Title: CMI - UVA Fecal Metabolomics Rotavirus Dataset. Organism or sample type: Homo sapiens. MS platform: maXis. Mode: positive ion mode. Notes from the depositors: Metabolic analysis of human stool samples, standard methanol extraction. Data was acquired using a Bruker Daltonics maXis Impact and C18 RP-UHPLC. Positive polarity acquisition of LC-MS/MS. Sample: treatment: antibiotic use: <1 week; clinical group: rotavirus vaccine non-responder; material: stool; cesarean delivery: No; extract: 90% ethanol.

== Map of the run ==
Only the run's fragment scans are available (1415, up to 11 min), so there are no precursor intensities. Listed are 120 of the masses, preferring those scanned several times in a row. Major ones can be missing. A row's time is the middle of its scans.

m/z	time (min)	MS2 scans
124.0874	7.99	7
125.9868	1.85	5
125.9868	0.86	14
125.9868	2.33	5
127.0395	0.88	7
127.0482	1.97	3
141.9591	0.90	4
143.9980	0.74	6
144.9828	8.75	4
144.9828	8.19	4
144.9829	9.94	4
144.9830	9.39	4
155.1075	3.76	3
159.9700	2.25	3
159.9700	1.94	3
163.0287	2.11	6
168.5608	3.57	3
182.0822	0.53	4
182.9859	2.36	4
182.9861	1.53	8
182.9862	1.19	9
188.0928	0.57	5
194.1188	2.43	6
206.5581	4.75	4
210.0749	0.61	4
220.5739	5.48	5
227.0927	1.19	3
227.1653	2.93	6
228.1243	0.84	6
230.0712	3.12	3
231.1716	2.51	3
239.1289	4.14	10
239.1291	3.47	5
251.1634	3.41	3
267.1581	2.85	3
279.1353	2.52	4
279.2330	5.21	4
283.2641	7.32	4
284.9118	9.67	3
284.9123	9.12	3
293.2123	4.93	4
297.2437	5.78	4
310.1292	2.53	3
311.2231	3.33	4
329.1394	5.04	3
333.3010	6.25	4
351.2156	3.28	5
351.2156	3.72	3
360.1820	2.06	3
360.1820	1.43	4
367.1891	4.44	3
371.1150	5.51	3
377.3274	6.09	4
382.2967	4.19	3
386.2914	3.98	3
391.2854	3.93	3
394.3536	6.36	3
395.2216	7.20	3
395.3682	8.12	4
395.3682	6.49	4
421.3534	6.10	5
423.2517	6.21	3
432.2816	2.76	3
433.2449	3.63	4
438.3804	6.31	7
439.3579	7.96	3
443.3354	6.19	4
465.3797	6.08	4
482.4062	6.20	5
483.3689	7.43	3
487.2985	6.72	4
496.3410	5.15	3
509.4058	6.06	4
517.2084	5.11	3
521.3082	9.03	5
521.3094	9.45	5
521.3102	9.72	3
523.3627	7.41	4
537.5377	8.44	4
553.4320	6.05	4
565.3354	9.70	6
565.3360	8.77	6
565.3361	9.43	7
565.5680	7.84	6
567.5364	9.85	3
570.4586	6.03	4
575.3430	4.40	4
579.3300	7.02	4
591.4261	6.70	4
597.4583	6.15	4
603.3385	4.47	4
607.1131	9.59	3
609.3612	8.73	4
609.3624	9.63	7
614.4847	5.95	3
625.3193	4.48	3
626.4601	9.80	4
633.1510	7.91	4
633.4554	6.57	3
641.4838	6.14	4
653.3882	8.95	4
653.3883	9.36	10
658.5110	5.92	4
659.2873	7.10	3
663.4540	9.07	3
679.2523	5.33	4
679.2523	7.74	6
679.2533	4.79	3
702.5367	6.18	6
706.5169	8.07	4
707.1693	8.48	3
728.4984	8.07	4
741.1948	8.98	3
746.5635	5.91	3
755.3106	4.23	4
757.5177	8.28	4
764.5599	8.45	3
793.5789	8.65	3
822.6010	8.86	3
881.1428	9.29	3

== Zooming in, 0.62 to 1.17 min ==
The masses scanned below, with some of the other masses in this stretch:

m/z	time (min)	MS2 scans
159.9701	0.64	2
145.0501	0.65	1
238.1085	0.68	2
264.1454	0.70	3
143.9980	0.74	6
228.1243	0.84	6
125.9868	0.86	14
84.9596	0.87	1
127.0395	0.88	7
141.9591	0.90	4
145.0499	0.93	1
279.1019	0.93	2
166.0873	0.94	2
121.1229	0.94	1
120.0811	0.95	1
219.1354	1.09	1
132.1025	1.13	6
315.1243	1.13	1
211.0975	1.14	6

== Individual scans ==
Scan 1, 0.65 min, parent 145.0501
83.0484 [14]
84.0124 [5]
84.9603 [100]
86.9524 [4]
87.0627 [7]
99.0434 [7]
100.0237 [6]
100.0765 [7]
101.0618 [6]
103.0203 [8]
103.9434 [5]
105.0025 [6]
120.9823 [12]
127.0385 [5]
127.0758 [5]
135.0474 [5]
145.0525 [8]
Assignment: Composition C6H9O4+; not identified further. Some main peaks are unassigned, so the spectrum may be mixed.

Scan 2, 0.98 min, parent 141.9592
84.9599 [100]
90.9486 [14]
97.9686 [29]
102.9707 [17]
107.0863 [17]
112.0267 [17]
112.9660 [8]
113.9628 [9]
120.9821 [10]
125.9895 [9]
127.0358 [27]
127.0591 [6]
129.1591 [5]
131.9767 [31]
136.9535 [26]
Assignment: Losses from the precursor: CO2 to 97.9686.

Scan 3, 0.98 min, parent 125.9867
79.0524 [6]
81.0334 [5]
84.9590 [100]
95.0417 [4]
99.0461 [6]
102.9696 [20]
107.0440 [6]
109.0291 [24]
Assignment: Likely calcium adduct ion: CaC3H4NO2+. Confidence 0.65.

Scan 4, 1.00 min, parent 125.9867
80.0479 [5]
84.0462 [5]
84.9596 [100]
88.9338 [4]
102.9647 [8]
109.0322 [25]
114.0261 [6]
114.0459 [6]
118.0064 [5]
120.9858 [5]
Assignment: Likely inorganic or metal-containing ion. Confidence 0.80.

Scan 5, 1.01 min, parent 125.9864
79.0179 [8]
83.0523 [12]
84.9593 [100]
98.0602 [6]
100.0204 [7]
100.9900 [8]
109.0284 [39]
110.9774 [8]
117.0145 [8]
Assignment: Likely inorganic or metal-containing ion. This scan alone may not settle the call. Confidence 0.75.

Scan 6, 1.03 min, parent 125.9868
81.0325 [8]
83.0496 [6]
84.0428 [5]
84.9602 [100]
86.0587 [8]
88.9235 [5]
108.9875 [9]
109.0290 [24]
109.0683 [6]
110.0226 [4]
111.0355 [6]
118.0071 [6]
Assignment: Likely inorganic or metal-containing ion. Confidence 0.80.

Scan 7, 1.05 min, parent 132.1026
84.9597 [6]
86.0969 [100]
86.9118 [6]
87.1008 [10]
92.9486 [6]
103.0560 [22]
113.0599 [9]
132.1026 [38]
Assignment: [M+H]+ of C6H13NO2; a weak lead is Leucine, CC(C)CC(N)C(=O)O or something close to it. Confidence 0.59. Likely class: Carboxylic acids and derivatives.
Fragment ions: 86.0969 = C5H12N+; 132.1026 = precursor

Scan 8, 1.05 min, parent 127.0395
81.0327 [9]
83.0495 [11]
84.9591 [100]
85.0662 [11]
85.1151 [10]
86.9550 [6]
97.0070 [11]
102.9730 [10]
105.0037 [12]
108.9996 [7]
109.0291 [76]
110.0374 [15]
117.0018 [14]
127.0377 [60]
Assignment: Losses from the precursor: H2O to 109.0291, CO2 to 83.0495.

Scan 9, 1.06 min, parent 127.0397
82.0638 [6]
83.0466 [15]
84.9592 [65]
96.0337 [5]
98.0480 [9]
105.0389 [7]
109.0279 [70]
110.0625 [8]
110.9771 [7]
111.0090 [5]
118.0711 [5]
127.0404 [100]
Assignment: Composition C6H7O3+; not identified further. This scan alone may not settle the call.

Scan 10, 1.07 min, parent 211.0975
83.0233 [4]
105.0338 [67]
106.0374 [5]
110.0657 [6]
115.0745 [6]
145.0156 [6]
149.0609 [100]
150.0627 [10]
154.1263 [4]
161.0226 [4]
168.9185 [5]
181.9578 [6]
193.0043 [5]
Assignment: Likely 2-(2-Hydroxyethoxy)ethyl benzoate, O=C(OCCOCCO)c1ccccc1 (C11H14O4, [M+H]+). Confidence 0.77. Likely class: Benzene and substituted derivatives. This scan alone may not settle the call.
Fragment ions: 105.0338 = C7H5O+ benzoyl; 149.0609 = C9H9O2+ (piece *CCOC(=O)c1ccccc1)
Chance of each structure for C11H14O4 [M+H]+: 2-(2-Hydroxyethoxy)ethyl benzoate, O=C(OCCOCCO)c1ccccc1 0.77; not listed 0.23

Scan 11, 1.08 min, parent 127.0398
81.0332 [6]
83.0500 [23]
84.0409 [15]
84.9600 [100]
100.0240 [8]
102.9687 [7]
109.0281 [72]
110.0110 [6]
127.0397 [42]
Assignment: Composition C6H7O3+; not identified further. This scan alone may not settle the call.

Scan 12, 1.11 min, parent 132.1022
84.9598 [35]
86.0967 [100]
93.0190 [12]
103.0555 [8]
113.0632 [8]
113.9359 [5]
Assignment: [M+H]+ of C6H13NO2; a weak lead is Leucine, CC(C)CC(N)C(=O)O or something close to it. Confidence 0.59. Likely class: Carboxylic acids and derivatives.
Fragment ions: 86.0967 = C5H12N+

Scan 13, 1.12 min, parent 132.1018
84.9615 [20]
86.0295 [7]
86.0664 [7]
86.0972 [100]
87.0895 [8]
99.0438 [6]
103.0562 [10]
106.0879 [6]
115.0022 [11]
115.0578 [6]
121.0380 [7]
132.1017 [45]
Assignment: [M+H]+ of C6H13NO2; a weak lead is Leucine, CC(C)CC(N)C(=O)O or something close to it. Confidence 0.57. Likely class: Carboxylic acids and derivatives. This scan alone may not settle the call.
Fragment ions: 86.0972 = C5H12N+; 132.1017 = precursor

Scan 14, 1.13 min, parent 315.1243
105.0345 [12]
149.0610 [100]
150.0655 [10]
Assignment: Likely Diethylene glycol dibenzoate, O=C(OCCOCCOC(=O)c1ccccc1)c1ccccc1 (C18H18O5, [M+H]+). Confidence 0.84.
Fragment ions: 105.0345 = C7H5O+ benzoyl; 149.0610 = C9H9O2+ (piece *CCOC(=O)c1ccccc1)
Chance of each structure for C18H18O5 [M+H]+: Diethylene glycol dibenzoate, O=C(OCCOCCOC(=O)c1ccccc1)c1ccccc1 0.84; not listed 0.16

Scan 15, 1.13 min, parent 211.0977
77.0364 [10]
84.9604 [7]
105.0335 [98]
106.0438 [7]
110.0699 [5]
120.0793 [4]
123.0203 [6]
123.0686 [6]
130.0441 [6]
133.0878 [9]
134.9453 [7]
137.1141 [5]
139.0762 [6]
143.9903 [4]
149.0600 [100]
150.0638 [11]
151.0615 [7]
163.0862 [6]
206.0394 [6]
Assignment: Likely 2-(2-Hydroxyethoxy)ethyl benzoate, O=C(OCCOCCO)c1ccccc1 (C11H14O4, [M+H]+). Confidence 0.77. Likely class: Benzene and substituted derivatives. This scan alone may not settle the call.
Fragment ions: 105.0335 = C7H5O+ benzoyl; 139.0762 = C8H11O2+; 149.0600 = C9H9O2+ (piece *CCOC(=O)c1ccccc1)
Chance of each structure for C11H14O4 [M+H]+: 2-(2-Hydroxyethoxy)ethyl benzoate, O=C(OCCOCCO)c1ccccc1 0.77; not listed 0.23

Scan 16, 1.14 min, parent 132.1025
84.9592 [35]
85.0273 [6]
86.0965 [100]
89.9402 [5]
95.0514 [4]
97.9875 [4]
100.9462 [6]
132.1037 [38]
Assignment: [M+H]+ of C6H13NO2; a weak lead is Leucine, CC(C)CC(N)C(=O)O or something close to it. Confidence 0.60. Likely class: Carboxylic acids and derivatives.
Fragment ions: 86.0965 = C5H12N+; 132.1037 = precursor

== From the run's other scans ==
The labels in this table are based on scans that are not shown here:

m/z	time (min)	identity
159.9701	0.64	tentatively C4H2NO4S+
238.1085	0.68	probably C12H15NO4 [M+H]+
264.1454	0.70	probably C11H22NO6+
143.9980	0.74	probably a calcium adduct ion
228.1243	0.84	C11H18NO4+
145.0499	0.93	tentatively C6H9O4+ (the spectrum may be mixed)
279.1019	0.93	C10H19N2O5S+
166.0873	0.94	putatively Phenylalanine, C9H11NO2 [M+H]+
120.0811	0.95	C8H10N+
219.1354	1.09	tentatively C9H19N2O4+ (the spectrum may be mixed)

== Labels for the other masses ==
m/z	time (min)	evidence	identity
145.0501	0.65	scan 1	probably C6H9O4+ (the spectrum may be mixed)
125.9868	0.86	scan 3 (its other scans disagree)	probably a calcium adduct ion
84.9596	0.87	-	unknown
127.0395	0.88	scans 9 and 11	probably C6H7O3+
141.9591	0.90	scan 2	unknown
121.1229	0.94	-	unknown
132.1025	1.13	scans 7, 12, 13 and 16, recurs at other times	tentatively Leucine or an isomer, C6H13NO2 [M+H]+ (perhaps background, or a peak's tail)
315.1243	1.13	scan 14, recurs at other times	likely Diethylene glycol dibenzoate, C18H18O5 [M+H]+, usually a lab contaminant (perhaps background, or a peak's tail)
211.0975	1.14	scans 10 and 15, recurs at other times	likely 2-(2-Hydroxyethoxy)ethyl benzoate, C11H14O4 [M+H]+, usually a lab contaminant (perhaps background, or a peak's tail)